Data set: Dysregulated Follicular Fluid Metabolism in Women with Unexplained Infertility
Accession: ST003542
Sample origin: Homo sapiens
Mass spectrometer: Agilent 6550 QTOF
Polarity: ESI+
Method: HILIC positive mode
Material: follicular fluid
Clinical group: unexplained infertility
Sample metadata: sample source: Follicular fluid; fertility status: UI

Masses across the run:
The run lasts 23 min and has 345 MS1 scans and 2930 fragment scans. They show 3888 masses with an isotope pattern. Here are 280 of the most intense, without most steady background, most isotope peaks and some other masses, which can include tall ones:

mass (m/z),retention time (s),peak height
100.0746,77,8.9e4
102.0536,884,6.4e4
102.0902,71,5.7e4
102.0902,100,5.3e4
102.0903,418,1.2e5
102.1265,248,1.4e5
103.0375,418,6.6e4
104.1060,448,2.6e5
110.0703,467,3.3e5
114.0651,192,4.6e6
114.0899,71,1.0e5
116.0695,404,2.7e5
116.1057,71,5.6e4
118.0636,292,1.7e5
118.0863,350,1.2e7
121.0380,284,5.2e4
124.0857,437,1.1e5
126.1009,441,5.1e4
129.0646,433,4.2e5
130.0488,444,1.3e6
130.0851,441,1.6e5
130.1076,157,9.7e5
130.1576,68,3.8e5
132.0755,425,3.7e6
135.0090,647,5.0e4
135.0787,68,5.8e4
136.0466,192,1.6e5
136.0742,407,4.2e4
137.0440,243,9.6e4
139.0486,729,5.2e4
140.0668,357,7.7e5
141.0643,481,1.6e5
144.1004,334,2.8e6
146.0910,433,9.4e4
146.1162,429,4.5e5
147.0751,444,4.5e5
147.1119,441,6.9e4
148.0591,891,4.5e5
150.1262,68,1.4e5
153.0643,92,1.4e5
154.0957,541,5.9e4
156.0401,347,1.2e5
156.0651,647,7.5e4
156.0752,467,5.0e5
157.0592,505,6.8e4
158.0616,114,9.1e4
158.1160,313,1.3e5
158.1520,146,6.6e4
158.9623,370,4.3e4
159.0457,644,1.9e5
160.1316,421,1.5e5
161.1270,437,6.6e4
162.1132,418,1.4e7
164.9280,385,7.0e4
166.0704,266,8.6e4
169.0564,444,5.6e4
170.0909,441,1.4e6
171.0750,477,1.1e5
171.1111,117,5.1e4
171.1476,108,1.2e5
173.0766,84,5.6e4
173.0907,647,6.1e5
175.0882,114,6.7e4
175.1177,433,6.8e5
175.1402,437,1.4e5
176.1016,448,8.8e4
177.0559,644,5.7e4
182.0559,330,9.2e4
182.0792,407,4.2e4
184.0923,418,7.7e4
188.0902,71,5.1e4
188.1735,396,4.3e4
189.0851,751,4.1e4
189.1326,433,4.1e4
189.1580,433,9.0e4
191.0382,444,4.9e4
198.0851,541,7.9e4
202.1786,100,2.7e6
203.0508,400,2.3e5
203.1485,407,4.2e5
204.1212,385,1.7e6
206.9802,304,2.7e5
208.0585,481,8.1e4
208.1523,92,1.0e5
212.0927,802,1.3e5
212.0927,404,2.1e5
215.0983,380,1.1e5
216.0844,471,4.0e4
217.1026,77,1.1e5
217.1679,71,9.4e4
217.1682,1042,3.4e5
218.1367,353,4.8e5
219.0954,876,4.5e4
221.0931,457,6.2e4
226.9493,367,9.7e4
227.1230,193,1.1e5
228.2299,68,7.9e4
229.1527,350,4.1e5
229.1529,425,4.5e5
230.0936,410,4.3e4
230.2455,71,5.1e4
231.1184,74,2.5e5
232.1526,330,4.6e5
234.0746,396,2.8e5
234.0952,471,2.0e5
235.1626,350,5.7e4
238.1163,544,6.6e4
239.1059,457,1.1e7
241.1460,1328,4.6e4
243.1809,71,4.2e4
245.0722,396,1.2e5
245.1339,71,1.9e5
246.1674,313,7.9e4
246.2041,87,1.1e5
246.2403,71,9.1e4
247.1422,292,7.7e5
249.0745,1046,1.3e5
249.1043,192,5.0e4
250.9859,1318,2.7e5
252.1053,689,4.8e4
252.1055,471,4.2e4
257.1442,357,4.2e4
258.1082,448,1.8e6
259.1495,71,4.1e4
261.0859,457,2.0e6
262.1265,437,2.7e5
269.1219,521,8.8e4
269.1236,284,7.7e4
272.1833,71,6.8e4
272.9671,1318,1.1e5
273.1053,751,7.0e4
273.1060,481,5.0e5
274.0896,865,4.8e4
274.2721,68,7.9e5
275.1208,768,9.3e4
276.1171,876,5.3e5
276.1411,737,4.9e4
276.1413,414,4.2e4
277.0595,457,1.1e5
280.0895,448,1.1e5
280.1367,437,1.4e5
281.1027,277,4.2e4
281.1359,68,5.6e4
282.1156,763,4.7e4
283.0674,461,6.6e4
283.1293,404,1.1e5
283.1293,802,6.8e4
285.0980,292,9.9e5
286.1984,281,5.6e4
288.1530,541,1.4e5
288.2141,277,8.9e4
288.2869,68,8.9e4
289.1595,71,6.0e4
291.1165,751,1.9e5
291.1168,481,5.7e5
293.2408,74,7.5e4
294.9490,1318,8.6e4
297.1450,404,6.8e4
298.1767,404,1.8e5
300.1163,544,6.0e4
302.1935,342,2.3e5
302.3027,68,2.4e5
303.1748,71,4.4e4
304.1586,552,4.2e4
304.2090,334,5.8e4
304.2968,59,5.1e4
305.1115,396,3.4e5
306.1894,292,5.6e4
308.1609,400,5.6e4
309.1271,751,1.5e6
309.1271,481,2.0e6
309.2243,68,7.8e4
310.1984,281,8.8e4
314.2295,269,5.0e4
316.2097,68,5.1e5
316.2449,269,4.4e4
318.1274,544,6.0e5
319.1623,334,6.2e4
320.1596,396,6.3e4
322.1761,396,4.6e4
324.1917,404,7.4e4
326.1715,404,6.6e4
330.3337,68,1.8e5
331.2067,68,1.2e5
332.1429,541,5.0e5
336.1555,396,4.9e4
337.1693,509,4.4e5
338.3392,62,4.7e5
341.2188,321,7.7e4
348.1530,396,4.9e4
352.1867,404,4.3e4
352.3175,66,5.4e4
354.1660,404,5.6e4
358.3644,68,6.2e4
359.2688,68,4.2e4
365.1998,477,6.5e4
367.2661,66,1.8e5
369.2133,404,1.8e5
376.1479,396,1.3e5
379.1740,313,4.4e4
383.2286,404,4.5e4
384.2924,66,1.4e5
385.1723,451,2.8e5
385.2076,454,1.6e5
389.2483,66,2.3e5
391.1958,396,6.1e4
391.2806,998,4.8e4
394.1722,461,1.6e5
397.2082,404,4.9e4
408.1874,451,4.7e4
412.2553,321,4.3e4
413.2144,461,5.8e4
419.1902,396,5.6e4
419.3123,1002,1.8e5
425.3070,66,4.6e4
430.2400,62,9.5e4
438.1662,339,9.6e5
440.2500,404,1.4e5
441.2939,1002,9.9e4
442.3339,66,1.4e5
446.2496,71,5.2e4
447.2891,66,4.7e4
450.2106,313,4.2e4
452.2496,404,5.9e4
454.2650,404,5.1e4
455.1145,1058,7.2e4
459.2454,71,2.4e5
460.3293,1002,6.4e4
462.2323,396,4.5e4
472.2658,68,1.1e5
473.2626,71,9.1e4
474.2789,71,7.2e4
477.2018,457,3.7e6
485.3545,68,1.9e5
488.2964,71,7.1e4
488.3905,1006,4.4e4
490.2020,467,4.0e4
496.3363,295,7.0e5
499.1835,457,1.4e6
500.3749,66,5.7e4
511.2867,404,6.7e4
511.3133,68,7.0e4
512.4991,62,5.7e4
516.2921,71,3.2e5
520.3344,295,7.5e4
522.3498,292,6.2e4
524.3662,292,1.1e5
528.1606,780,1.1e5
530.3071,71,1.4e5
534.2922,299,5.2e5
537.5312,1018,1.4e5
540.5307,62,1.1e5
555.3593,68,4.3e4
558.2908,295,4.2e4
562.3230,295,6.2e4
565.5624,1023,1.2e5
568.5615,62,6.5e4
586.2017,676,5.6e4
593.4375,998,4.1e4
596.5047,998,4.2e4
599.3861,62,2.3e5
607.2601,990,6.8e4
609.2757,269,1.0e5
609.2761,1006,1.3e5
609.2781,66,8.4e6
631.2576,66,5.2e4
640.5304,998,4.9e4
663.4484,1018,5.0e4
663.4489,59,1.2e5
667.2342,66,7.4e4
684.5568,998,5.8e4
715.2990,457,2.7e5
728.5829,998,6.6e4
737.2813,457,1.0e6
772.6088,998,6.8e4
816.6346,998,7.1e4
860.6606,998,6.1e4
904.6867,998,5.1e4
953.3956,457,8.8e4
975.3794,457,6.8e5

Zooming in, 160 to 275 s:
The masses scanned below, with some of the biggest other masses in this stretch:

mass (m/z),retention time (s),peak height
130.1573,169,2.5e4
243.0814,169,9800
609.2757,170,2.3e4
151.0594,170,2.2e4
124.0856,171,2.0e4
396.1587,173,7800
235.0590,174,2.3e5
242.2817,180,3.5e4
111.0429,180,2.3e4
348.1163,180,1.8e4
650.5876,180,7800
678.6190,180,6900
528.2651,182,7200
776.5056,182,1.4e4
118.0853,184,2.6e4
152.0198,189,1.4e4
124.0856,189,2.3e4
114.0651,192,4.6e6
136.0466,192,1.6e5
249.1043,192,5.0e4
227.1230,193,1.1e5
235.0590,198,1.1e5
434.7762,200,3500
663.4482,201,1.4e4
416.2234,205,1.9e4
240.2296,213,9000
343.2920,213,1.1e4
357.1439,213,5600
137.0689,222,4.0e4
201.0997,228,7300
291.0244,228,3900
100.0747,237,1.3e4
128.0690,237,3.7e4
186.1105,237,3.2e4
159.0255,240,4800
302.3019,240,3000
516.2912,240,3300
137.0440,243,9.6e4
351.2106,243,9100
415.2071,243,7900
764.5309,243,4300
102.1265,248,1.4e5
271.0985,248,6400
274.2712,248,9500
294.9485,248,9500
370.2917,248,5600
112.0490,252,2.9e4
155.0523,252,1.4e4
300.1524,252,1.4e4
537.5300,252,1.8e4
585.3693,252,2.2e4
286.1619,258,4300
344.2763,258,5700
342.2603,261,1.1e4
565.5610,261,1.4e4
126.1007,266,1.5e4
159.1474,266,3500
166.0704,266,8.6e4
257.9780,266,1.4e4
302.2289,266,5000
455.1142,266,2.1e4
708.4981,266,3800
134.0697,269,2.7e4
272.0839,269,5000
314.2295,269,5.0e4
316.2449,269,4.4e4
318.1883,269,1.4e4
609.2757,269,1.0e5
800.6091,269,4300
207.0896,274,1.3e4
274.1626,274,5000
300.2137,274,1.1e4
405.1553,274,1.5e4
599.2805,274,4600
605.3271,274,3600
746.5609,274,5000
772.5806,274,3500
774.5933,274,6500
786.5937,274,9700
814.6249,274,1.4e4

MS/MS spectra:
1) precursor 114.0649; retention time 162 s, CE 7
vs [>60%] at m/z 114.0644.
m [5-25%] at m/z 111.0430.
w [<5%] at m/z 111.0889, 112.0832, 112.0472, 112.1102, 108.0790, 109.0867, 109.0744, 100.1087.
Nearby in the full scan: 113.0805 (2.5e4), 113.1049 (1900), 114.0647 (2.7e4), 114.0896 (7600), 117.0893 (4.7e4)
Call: Not annotated.

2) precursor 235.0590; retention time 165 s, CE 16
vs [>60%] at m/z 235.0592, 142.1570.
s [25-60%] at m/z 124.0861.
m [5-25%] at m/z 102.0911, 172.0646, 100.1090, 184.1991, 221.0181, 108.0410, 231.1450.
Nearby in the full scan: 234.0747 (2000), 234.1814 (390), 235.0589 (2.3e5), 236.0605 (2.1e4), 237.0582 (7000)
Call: Low-mass fragments fit 102.0911 C5H12NO+.

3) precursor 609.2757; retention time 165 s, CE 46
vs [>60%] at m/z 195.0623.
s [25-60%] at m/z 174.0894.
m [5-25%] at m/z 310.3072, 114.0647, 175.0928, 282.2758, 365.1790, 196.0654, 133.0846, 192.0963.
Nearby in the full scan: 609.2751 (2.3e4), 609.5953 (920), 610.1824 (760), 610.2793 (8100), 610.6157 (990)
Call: Composition C33H41N2O9+; not identified further.

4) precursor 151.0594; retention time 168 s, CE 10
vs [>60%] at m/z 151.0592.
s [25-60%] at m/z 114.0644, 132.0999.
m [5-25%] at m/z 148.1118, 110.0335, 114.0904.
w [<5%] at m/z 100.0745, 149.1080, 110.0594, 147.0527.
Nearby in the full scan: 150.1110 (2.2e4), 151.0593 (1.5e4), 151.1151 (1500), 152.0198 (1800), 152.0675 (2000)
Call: Low-mass fragments fit 110.0335 C4H4N3O+.

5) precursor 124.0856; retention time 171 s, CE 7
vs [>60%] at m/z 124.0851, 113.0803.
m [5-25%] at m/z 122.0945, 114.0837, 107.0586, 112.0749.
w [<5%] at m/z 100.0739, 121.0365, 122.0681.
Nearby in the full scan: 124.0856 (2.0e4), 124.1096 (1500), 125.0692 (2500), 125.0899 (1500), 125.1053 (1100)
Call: Low-mass fragments fit 107.0586 C6H7N2+.

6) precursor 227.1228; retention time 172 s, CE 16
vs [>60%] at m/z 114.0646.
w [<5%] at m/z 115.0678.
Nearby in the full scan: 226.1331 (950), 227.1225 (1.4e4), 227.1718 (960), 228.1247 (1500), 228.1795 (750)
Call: Ion formula probably C8H15N6O2+.
Annotated peaks:
114.0646: C4H8N3O+ (C4H7N3O lost)

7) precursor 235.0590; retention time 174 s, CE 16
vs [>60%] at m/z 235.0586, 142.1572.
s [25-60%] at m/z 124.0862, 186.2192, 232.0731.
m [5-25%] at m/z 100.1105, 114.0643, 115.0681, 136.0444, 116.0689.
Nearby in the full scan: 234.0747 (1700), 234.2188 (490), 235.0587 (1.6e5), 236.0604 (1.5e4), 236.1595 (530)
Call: Low-mass fragments fit 116.0689 C5H10NO2+, 114.0643 C4H8N3O+.

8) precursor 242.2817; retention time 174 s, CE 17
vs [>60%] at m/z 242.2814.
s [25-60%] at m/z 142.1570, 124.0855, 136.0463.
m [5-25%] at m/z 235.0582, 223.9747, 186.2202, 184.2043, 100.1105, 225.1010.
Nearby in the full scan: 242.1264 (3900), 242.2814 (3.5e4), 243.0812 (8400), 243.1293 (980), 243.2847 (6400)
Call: Ion formula probably C16H36N+.

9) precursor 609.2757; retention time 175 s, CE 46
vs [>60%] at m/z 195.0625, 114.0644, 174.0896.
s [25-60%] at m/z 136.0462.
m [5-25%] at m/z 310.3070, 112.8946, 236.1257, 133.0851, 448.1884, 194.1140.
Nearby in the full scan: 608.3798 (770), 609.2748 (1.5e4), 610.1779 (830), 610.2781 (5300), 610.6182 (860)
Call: Reserpine, COC(=O)C1C2CC3c4[nH]c5cc(OC)ccc5c4CCN3CC2CC(OC(=O)c2cc(OC)c(OC)c(OC)c2)C1OC or a close isomer (C33H40N2O9, [M+H]+).
Annotated peaks:
174.0896: C11H12NO+
195.0625: C10H11O4+
236.1257: C13H18NO3+
448.1884: C30H26NO3+
Candidates for C33H40N2O9 [M+H]+, with the chance of each:
Reserpine, COC(=O)C1C2CC3c4[nH]c5cc(OC)ccc5c4CCN3CC2CC(OC(=O)c2cc(OC)c(OC)c(OC)c2)C1OC, p=0.35
Methoserpidine, COC(=O)C1C2CC3c4[nH]c5ccc(OC)cc5c4CCN3CC2CC(OC(=O)c2cc(OC)c(OC)c(OC)c2)C1OC, p=0.12
other, p=0.53

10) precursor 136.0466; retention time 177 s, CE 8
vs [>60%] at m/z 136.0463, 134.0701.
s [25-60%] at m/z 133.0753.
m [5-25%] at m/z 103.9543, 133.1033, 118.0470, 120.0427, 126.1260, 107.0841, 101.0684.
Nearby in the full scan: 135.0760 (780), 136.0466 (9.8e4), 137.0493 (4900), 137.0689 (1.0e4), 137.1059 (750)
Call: Unknown.

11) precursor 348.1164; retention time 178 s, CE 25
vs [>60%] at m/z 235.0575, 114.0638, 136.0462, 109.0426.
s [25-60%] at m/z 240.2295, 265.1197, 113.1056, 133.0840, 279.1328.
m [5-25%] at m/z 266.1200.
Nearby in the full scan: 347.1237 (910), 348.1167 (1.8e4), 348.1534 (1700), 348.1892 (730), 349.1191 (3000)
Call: Low-mass fragments fit 113.1056 C6H13N2+.

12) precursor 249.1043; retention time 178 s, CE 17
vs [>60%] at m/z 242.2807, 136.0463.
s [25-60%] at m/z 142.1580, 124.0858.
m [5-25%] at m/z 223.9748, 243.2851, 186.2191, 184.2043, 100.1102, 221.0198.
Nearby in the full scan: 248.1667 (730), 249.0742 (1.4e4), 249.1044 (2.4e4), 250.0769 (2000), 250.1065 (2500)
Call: Ion formula probably C8H14N6NaO2+. Another ion of the same compound would help confirm this. Much of the strong signal is not assigned to this ion.

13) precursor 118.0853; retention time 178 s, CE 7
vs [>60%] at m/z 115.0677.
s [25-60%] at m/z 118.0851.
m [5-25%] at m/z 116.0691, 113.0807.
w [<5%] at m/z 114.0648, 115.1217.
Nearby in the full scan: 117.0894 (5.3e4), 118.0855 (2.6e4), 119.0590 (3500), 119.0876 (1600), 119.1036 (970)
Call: Ion formula probably C5H12NO2+. Much of the strong signal is not assigned to this ion.

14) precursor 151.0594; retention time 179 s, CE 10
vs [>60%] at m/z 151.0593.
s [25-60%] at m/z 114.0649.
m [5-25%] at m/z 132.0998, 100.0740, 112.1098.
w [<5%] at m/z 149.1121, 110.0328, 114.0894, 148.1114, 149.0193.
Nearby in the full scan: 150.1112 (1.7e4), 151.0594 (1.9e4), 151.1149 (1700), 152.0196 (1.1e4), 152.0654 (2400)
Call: Low-mass fragments fit 114.0649 C4H8N3O+.

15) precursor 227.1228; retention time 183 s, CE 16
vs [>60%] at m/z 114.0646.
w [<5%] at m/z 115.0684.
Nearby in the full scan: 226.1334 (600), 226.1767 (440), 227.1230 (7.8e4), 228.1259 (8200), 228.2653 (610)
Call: Composition C8H15N6O2+; not identified further.
Annotated peaks:
114.0646: C4H8N3O+ (C4H7N3O lost)

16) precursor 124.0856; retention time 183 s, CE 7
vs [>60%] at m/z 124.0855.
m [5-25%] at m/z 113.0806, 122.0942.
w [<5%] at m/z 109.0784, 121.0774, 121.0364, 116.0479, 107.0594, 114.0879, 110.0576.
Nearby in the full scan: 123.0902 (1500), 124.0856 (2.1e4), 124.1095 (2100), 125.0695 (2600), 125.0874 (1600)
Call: Neutral losses: NH3 to 107.0594. Low-mass fragments fit 107.0594 C6H7N2+.

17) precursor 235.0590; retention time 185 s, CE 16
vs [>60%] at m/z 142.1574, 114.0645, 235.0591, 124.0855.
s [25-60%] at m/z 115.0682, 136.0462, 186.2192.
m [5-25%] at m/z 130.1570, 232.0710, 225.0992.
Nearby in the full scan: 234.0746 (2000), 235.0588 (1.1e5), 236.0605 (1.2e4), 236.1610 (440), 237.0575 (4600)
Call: Low-mass fragments fit 124.0855 C6H10N3+, 114.0645 C4H8N3O+.

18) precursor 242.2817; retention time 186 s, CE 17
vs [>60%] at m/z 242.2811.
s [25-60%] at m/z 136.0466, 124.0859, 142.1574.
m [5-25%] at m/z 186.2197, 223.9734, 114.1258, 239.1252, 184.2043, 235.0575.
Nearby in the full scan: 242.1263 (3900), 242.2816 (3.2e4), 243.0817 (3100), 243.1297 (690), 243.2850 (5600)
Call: Ion formula probably C16H36N+.

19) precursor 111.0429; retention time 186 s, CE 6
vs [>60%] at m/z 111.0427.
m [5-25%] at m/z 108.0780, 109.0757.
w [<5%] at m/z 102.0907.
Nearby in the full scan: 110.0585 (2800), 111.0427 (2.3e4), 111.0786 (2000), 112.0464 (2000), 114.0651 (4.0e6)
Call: Ion formula probably C6H7O2+. Possibly formed in the source.

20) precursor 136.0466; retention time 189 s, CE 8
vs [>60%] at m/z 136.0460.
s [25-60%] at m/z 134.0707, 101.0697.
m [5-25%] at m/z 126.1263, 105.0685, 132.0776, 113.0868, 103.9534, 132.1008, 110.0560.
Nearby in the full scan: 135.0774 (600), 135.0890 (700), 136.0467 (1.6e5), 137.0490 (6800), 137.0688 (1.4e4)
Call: No annotation.

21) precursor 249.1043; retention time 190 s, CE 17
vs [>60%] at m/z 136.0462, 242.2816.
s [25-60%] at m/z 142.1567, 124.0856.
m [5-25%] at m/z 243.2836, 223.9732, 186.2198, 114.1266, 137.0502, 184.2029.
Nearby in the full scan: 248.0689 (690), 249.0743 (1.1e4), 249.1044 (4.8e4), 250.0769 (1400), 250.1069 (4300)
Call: Ion formula probably C8H14N6NaO2+. Much of the strong signal is not assigned to this ion.

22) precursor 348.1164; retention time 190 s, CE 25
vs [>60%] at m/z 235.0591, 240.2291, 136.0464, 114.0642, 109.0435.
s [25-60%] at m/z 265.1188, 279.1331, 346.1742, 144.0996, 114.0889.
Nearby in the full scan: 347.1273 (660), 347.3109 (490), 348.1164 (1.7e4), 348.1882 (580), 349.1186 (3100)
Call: Unassigned.

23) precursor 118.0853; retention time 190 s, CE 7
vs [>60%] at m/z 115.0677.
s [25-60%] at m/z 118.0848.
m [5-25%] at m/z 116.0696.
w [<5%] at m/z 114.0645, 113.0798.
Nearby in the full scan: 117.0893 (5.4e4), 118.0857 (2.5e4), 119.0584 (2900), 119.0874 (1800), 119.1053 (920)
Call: Ion formula probably C5H12NO2+. Much of the strong signal is not assigned to this ion.

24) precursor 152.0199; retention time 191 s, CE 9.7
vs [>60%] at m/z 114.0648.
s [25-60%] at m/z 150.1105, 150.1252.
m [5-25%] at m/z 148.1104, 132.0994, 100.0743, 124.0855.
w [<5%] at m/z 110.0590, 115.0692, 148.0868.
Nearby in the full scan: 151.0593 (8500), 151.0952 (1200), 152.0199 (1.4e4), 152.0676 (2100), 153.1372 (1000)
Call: Not annotated.

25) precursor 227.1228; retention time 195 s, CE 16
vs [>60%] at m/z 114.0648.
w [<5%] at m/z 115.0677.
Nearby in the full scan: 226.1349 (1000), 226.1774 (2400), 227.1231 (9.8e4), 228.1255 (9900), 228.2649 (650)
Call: Composition C8H15N6O2+; not identified further.
Annotated peaks:
114.0648: C4H8N3O+ (C4H7N3O lost)

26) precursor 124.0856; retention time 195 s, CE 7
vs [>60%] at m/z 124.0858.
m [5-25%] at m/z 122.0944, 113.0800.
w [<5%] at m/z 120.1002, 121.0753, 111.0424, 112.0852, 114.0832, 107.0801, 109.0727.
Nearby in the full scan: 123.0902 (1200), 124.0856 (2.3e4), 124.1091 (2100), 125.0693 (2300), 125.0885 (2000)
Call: No confident match or formula.

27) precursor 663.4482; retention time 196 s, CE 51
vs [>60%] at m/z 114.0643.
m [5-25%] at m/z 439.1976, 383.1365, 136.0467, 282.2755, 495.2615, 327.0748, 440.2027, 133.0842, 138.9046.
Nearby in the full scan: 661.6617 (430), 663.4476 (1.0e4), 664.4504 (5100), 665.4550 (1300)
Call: Composition C42H64O4P+; not identified further. Much of the strong signal is not assigned to this ion.

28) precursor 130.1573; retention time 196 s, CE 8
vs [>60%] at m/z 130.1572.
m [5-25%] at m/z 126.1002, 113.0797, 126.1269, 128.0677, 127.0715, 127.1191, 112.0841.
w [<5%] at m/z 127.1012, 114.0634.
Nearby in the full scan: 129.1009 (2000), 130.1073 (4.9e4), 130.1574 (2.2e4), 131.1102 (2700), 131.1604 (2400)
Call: Unassigned. The spectrum may be mixed.

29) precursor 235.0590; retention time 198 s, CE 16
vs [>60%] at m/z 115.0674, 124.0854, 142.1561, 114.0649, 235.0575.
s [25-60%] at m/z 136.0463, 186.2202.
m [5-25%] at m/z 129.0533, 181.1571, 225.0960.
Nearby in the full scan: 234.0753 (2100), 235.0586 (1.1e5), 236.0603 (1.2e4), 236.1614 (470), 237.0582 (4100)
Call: Low-mass fragments fit 124.0854 C6H10N3+, 114.0649 C4H8N3O+.

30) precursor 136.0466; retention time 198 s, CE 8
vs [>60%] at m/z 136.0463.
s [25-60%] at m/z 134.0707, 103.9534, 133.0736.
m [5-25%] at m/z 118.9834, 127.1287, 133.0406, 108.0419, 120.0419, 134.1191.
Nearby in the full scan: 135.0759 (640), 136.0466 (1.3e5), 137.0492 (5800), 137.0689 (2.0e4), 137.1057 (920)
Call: Not annotated.

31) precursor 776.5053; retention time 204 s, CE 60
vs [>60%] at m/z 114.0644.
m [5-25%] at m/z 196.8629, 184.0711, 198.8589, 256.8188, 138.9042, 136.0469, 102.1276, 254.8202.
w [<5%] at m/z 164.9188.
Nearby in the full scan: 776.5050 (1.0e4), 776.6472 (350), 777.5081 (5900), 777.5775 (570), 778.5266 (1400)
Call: Low-mass fragments fit 114.0644 C4H8N3O+, 102.1276 C6H16N+.

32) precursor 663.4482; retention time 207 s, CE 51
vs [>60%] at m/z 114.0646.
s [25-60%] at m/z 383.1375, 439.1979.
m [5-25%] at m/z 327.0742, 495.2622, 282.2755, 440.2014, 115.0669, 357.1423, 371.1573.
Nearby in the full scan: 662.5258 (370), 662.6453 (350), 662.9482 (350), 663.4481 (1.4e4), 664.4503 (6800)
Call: Composition C42H64O4P+; not identified further. Much of the strong signal is not assigned to this ion.

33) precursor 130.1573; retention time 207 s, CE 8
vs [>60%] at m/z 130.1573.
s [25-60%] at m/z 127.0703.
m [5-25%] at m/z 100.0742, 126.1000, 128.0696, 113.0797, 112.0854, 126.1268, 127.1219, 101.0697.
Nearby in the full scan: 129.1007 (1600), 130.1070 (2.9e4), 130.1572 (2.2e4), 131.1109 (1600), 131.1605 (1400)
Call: Not annotated. The spectrum may be mixed.

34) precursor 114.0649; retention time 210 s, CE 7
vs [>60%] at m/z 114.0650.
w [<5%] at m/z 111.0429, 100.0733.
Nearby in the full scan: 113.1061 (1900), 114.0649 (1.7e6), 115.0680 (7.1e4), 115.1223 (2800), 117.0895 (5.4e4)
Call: Composition C4H8N3O+; not identified further. Possibly formed in the source.

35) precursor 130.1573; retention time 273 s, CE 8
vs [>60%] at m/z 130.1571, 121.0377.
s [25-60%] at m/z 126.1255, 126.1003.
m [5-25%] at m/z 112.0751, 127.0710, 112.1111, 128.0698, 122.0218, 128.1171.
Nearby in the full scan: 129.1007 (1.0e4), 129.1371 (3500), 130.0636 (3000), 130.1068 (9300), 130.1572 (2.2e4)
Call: No annotation.

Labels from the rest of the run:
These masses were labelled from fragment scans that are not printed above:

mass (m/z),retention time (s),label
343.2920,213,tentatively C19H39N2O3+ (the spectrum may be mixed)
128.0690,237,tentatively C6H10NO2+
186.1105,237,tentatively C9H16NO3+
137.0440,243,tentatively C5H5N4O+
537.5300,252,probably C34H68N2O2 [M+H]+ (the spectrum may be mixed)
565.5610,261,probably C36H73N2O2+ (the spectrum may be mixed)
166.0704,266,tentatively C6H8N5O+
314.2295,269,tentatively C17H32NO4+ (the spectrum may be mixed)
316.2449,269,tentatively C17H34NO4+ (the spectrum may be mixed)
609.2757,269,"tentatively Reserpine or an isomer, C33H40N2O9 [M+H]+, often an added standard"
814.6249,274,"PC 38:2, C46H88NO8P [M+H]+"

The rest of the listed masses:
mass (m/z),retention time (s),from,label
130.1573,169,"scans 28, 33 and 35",no label
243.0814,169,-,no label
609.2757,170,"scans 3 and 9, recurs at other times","Reserpine or an isomer, C33H40N2O9 [M+H]+, often an added standard (perhaps background, or a peak's tail)"
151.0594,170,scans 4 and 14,no label
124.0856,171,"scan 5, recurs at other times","no label (perhaps background, or a peak's tail)"
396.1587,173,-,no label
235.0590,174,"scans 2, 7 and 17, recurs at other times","no label (perhaps background, or a peak's tail)"
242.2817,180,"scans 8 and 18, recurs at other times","tentatively C16H36N+ (perhaps background, or a peak's tail)"
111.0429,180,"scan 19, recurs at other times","tentatively C6H7O2+ (perhaps background, or a peak's tail)"
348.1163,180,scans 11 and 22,no label
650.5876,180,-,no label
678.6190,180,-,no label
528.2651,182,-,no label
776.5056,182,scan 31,no label
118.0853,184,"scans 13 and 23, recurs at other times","tentatively C5H12NO2+ (the spectrum may be mixed) (perhaps background, or a peak's tail)"
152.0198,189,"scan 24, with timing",probably [M+K]+ of the molecule that gives 114.0651 (C4H7N3O)
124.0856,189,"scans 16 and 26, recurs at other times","no label (perhaps background, or a peak's tail)"
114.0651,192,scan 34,"probably C4H8N3O+, which with 136.0466, 152.0198, 227.1230 and 249.1043 fits [M+H]+ of C4H7N3O"
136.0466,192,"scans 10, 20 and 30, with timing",probably [M+Na]+ of the molecule that gives 114.0651 (C4H7N3O)
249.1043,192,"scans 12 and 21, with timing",probably [2M+Na]+ of the molecule that gives 114.0651 (C4H7N3O)
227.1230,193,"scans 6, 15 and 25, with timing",probably [2M+H]+ of the molecule that gives 114.0651 (C4H7N3O)
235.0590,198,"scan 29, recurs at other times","no label (perhaps background, or a peak's tail)"
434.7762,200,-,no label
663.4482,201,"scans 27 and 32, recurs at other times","probably C42H64O4P+ (the spectrum may be mixed) (perhaps background, or a peak's tail)"
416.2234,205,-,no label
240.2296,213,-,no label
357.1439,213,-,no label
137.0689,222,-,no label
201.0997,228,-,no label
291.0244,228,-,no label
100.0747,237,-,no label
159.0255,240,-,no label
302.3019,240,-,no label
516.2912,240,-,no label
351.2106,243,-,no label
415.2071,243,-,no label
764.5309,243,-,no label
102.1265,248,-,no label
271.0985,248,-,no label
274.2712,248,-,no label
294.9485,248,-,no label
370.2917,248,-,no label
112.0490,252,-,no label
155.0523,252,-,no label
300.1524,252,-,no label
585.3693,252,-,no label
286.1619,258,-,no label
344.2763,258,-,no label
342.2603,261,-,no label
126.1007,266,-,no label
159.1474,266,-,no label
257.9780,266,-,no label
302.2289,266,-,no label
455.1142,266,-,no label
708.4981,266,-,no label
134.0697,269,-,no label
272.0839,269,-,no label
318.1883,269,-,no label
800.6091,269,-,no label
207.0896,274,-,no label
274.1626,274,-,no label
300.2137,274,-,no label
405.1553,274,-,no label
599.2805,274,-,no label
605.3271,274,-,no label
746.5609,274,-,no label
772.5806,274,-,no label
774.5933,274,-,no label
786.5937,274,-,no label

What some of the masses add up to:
- At 192 s, 5 masses probably come from one molecule, C4H7N3O: 114.0651 [M+H]+, 136.0466 [M+Na]+, 152.0198 [M+K]+, 227.1230 [2M+H]+ and 249.1043 [2M+Na]+.